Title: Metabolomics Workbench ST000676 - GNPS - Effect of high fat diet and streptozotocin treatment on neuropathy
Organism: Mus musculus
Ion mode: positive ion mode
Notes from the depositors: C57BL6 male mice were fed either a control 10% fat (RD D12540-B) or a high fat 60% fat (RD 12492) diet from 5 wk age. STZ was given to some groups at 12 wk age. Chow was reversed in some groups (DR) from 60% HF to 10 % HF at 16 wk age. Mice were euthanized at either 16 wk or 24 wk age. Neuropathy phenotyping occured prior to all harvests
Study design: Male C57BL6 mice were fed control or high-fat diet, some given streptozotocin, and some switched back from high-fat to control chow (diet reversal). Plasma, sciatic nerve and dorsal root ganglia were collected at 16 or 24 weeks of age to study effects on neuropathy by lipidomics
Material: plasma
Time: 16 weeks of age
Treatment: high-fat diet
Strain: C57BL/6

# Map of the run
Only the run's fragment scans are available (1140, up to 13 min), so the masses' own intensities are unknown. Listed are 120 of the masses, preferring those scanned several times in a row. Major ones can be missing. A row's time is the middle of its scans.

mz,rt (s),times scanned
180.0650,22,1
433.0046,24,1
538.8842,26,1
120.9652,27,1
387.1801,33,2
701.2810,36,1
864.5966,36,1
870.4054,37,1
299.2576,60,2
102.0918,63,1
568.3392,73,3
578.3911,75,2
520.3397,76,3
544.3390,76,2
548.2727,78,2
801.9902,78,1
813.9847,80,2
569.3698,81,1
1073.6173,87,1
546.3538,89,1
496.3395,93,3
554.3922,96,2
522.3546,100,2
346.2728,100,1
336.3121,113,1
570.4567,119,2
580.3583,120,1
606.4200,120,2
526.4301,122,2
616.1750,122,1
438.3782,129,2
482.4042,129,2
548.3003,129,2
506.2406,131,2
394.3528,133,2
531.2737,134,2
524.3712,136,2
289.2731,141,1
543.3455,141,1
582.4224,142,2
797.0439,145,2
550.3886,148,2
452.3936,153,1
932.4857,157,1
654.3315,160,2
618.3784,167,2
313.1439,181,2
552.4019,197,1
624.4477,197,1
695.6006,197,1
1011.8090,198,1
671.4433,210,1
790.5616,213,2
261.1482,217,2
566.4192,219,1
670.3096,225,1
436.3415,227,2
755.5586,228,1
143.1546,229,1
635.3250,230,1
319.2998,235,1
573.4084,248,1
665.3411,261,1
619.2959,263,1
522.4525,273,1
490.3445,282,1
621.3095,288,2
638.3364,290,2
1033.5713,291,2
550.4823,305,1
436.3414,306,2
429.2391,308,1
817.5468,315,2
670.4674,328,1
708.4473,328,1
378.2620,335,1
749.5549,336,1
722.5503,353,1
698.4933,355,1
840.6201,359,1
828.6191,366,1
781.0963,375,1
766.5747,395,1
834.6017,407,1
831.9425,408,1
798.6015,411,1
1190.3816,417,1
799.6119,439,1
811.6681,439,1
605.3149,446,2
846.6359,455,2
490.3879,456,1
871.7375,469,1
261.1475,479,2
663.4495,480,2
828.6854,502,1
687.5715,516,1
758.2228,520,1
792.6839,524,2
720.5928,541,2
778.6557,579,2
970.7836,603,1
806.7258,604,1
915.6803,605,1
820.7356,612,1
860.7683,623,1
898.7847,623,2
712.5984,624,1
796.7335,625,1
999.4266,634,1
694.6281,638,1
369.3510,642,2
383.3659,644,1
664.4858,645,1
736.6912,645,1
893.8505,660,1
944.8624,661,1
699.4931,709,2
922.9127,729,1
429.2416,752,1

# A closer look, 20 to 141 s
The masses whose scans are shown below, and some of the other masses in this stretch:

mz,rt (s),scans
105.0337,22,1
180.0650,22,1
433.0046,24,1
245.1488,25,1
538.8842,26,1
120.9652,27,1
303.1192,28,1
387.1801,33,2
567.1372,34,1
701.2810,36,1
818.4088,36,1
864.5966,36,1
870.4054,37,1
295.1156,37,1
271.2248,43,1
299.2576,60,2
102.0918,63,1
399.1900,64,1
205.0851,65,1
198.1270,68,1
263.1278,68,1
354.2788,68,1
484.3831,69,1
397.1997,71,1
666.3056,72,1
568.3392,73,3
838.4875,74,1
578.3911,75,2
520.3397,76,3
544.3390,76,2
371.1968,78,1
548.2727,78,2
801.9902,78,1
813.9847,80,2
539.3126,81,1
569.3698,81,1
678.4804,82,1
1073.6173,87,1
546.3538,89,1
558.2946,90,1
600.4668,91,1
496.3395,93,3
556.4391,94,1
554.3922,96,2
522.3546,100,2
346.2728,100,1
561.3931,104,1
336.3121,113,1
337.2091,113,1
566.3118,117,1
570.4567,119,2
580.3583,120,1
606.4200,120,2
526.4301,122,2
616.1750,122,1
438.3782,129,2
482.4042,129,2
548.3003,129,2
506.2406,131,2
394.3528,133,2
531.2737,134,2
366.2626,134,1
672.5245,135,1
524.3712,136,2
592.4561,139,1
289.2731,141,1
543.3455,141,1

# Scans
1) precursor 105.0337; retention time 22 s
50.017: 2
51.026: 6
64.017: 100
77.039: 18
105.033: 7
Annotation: The ion is C7H5O+. This scan alone may not settle the call. Some main peaks are unassigned, so the spectrum may be mixed.

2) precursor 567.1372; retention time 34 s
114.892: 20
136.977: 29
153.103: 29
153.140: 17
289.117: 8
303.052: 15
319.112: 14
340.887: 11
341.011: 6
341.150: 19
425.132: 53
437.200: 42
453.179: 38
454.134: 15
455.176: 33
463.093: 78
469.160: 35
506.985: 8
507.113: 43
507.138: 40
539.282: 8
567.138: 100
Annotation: Mass differences fit H3PO4 to 469.160. Fragments with one fitting formula: 153.103 C8H13N2O+.

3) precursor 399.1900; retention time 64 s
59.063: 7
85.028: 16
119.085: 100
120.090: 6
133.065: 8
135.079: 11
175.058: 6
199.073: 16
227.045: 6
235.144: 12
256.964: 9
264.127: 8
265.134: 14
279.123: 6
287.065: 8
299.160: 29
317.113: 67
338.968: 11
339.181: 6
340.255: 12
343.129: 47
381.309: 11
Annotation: Fragments with one fitting formula: 119.085 C9H11+, 85.028 C4H5O2+.

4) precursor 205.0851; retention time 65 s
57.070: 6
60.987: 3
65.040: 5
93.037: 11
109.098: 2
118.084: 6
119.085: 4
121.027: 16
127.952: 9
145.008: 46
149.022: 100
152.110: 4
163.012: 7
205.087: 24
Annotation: Tentatively Monobutyl phthalate, CCCCOC(=O)c1ccccc1C(=O)O (C12H14O4, [M+H-H2O]+). This scan alone may not settle the call. Estimated probability 0.52.
Assigned peaks: 57.070 = C4H9+ | 121.027 = C7H5O2+ (loss of C5H8O) | 149.022 = C8H5O3+ (loss of C4H8) | 205.087 = precursor
Chance of each structure for C12H14O4 [M+H-H2O]+: 0.52 Monobutyl phthalate, CCCCOC(=O)c1ccccc1C(=O)O | 0.48 none of these

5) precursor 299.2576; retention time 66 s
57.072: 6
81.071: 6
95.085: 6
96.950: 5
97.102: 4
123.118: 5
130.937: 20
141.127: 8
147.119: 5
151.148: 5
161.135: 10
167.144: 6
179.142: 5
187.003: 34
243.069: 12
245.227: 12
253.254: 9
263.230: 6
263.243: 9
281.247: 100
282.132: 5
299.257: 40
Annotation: C18H35O3+; most likely C18H34O3 as [M+H]+. No structure assigned. This scan alone may not settle the call. Estimated probability 0.77.
Assigned peaks: 95.085 = C7H11+ | 97.102 = C7H13+ | 141.127 = C9H17O+ | 151.148 = C11H19+ | 167.144 = C11H19O+ | 245.227 = C18H29+ (loss of 3 H2O) | 253.254 = C17H33O+ (loss of CH2O2) | 281.247 = C18H33O2+ (loss of H2O) | 299.257 = precursor
Chance of each structure for C18H34O3 [M+H]+: 0.12 10-Oxooctadecanoic acid, CCCCCCCCC(=O)CCCCCCCCC(=O)O | 0.06 12-Oxooctadecanoic acid, CCCCCCC(=O)CCCCCCCCCCC(=O)O | 0.03 4-Oxooctadecanoic acid, CCCCCCCCCCCCCCC(=O)CCC(=O)O | 0.79 none of these

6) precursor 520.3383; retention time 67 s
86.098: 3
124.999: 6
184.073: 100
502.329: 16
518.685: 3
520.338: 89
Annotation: C26H51NO7P+; most likely C26H50NO7P as [M+H]+. No structure assigned. Estimated probability 0.95.
Assigned peaks: 124.999 = C2H6O4P+ | 184.073 = C5H15NO4P+ | 502.329 = C26H49NO6P+ (loss of H2O) | 520.338 = precursor

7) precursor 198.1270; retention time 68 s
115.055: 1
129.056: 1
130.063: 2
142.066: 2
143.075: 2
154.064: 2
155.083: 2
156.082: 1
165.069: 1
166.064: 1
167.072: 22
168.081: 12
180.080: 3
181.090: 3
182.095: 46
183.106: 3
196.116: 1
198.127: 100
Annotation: C14H16N+; most likely C14H15N as [M+H]+. No structure assigned. Estimated probability 0.83.
Assigned peaks: 142.066 = C10H8N+ (loss of C4H8) | 154.064 = C11H8N+ (loss of C3H8) | 168.081 = C12H10N+ (loss of C2H6) | 182.095 = C13H12N+ (loss of CH4) | 198.127 = precursor

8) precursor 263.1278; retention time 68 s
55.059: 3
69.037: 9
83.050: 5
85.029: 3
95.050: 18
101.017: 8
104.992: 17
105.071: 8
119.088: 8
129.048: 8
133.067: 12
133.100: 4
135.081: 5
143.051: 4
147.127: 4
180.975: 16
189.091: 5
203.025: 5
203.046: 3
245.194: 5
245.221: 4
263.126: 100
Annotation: The ion is C15H19O4+. This scan alone may not settle the call.

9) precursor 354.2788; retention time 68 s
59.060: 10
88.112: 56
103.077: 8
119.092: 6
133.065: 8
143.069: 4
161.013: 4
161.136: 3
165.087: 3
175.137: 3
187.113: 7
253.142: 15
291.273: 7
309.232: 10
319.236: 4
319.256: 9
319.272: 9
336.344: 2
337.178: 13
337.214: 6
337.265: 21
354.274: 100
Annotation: Fragments with one fitting formula: 88.112 C5H14N+, 59.060 C2H7N2+.

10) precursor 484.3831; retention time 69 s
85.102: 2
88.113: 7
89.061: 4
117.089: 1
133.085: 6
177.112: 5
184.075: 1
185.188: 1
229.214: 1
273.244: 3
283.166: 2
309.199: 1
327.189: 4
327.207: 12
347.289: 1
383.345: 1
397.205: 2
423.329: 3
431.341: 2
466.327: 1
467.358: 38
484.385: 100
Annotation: Tentatively CCCCCCCCCCOCCOCCOCCOCCOCCOCCOCCO or a related isomer (C24H50O8, [M+NH4]+). Estimated probability 0.54.
Assigned peaks: 85.102 = C6H13+ | 133.085 = C6H13O3+ | 177.112 = C8H17O4+ | 423.329 = C22H47O7+ (loss of C2H7NO) | 467.358 = C24H51O8+ (loss of NH3) | 484.385 = precursor

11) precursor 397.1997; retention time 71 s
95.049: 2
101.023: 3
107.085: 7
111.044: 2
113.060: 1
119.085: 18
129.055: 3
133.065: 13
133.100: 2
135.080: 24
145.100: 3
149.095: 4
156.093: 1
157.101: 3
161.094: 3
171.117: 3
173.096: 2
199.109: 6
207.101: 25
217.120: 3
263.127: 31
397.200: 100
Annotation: Best ion formula, uncertain: C24H29O5+. Estimated probability 0.58.
Assigned peaks: 95.049 = C6H7O+ | 101.023 = C4H5O3+ | 107.085 = C8H11+ | 111.044 = C6H7O2+ | 113.060 = C6H9O2+ | 119.085 = C9H11+ | 129.055 = C6H9O3+ | 133.065 = C9H9O+ | 133.100 = C10H13+ | 135.080 = C9H11O+ | 145.100 = C11H13+ | 149.095 = C10H13O+ | 157.101 = C12H13+ | 171.117 = C13H15+ | 173.096 = C12H13O+ | 207.101 = C12H15O3+ | 263.127 = C15H19O4+ | 397.200 = precursor
Chance of each structure for C24H30O6 [M+H-H2O]+: 0.10 Dimethyldibenzylidene sorbitol, Cc1ccc(C2OC3COC(c4ccc(C)c(C)c4)OC3C(C(O)CO)O2)cc1C | 0.03 Cc1cc(C)cc(C2OC3COC(c4cc(C)cc(C)c4)OC3C(C(O)CO)O2)c1 | 0.87 none of these

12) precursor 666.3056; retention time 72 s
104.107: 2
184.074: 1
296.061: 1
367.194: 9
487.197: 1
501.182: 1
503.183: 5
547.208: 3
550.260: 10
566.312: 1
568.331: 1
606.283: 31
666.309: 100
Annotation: Mass differences fit C2H4O2 to 606.283. Fragments with one fitting formula: 104.107 C5H14NO+.

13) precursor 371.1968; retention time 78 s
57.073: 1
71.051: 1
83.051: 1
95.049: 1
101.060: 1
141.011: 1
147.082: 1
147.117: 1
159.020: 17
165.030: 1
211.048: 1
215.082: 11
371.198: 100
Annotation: Reads as metal adduct ion. Estimated probability 0.51.

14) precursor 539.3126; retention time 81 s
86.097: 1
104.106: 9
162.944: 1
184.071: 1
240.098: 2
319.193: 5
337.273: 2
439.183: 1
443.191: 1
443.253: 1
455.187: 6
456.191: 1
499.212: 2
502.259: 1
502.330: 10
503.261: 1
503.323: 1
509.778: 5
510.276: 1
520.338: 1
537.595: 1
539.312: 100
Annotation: Fragments with one fitting formula: 104.106 C5H14NO+, 86.097 C5H12N+. Commonly read as 104.106 (choline), though other structures fit.

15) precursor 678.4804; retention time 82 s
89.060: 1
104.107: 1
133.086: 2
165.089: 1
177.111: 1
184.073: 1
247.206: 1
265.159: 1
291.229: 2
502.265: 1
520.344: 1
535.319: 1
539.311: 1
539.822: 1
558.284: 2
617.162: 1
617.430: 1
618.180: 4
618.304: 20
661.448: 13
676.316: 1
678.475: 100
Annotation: The ion is C35H68NO11+.

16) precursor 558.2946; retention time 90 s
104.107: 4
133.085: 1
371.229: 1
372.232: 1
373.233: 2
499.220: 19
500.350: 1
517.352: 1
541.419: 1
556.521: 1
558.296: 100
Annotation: A weak lead: LPC 18:2, C26H50NO7P, [M+K]+. Another ion of the same compound would help confirm this. Estimated probability 0.65.
Assigned peaks: 104.107 = C5H14NO+ | 499.220 = C23H41KO7P+ (loss of C3H9N) | 558.296 = precursor

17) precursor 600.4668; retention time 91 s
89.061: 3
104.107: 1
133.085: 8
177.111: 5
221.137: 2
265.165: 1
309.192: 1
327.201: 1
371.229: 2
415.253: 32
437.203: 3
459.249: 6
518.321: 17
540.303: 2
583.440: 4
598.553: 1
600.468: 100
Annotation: Tentatively Polidocanol, CCCCCCCCCCCCOCCOCCOCCOCCOCCOCCOCCOCCOCCO or a related isomer (C30H62O10, [M+NH4]+). Estimated probability 0.66. Class: Organooxygen compounds.
Assigned peaks: 89.061 = C4H9O2+ | 133.085 = C6H13O3+ | 177.111 = C8H17O4+ | 221.137 = C10H21O5+ | 371.229 = C16H35O9+ | 415.253 = C18H39O10+ | 583.440 = C30H63O10+ (loss of NH3) | 600.468 = precursor

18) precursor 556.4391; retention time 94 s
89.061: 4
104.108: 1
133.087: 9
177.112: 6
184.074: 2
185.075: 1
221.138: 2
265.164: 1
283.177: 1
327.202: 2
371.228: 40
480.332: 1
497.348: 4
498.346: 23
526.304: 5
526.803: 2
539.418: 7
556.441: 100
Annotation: Tentatively Octaethylene glycol monododecyl ether, CCCCCCCCCCCCOCCOCCOCCOCCOCCOCCOCCOCCO or a related isomer (C28H58O9, [M+NH4]+). Estimated probability 0.57.
Assigned peaks: 133.087 = C6H13O3+ | 177.112 = C8H17O4+ | 327.202 = C14H31O8+ | 371.228 = C16H35O9+ | 539.418 = C28H59O9+ (loss of NH3) | 556.441 = precursor

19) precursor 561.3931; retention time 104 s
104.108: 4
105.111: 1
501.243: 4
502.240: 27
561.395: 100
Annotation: Best ion formula, uncertain: C28H58NaO9+. Another ion of the same compound would help confirm this.

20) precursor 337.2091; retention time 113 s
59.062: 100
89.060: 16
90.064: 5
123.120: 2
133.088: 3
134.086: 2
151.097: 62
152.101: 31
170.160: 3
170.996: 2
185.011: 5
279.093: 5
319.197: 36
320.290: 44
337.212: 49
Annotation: Mass differences fit H2O to 319.197. Fragments with one fitting formula: 89.060 C4H9O2+. Commonly read as 89.060 (polyethylene glycol unit), though other structures fit.

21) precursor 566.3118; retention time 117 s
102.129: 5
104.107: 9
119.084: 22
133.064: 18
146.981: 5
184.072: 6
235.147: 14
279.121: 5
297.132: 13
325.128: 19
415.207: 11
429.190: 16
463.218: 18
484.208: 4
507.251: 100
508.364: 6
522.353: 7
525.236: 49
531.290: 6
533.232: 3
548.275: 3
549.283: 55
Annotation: Mass differences fit NH3 to 549.283. Fragments with one fitting formula: 104.107 C5H14NO+.

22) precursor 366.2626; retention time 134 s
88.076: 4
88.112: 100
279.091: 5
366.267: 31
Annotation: Best ion formula, uncertain: C21H36NO4+. Estimated probability 0.85.
Assigned peaks: 88.076 = C4H10NO+ | 88.112 = C5H14N+ | 366.267 = precursor

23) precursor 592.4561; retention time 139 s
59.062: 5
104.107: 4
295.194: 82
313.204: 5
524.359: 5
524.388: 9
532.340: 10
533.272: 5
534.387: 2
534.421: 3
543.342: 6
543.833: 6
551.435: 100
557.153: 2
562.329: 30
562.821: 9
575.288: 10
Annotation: Candidate ion formulas, none certain: C32H66NO6S+, score 0.08.

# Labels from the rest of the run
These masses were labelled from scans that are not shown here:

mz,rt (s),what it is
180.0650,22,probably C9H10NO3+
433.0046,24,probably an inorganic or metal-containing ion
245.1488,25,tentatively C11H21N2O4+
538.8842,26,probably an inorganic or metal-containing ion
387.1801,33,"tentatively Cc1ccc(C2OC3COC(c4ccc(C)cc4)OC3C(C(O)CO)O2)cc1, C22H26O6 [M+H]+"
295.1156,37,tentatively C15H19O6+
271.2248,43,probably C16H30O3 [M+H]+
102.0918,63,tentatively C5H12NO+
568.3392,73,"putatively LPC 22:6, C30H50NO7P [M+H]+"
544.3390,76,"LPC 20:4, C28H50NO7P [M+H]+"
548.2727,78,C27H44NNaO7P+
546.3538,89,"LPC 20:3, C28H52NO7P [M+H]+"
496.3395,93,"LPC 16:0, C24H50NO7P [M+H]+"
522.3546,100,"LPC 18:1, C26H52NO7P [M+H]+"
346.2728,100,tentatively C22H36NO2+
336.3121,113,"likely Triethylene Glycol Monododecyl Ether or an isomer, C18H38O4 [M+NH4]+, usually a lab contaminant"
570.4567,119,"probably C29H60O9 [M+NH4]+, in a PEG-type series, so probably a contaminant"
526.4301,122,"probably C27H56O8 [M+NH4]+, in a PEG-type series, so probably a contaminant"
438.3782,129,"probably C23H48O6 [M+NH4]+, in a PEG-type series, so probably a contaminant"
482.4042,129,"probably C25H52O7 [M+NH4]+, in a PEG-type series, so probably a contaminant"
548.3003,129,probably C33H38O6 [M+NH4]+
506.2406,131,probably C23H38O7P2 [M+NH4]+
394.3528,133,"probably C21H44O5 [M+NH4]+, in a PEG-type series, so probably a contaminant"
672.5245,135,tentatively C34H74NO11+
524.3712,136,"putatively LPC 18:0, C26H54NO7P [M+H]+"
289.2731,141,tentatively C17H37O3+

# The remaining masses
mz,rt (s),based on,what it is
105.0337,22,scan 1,probably C7H5O+ (the spectrum may be mixed)
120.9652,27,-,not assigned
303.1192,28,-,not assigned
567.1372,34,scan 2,not assigned
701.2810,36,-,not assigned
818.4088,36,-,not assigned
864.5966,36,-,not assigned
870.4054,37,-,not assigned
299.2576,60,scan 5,probably C18H34O3 [M+H]+
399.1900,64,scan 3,not assigned
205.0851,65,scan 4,"tentatively Monobutyl phthalate, C12H14O4 [M+H-H2O]+, usually a lab contaminant"
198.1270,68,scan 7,probably C14H15N [M+H]+
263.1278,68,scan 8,probably C15H19O4+
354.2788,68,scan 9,not assigned
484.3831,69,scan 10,"tentatively CCCCCCCCCCOCCOCCOCCOCCOCCOCCOCCO or an isomer, C24H50O8 [M+NH4]+, usually a lab contaminant"
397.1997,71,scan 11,tentatively C24H29O5+
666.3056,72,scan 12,not assigned
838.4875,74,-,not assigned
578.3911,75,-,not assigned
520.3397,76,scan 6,probably C26H50NO7P [M+H]+
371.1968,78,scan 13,probably a metal adduct ion
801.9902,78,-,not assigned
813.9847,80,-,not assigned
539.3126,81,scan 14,not assigned
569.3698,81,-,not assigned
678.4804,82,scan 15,probably C35H68NO11+
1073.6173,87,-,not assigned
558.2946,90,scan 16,"tentatively LPC 18:2, C26H50NO7P [M+K]+"
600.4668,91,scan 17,"tentatively Polidocanol or an isomer, C30H62O10 [M+NH4]+, usually a lab contaminant"
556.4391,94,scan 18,"tentatively Octaethylene glycol monododecyl ether or an isomer, C28H58O9 [M+NH4]+, usually a lab contaminant"
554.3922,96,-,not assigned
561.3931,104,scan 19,tentatively C28H58NaO9+
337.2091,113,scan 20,not assigned
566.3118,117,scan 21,not assigned
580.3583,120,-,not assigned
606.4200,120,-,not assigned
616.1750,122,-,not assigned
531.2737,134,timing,probably [M+H]+ of the molecule that gives 548.3003 (C33H38O6)
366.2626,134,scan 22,tentatively C21H36NO4+
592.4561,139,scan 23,not assigned
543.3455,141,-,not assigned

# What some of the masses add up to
- At 129 s, 2 masses probably come from one molecule, C33H38O6: 548.3003 [M+NH4]+ and 531.2737 [M+H]+.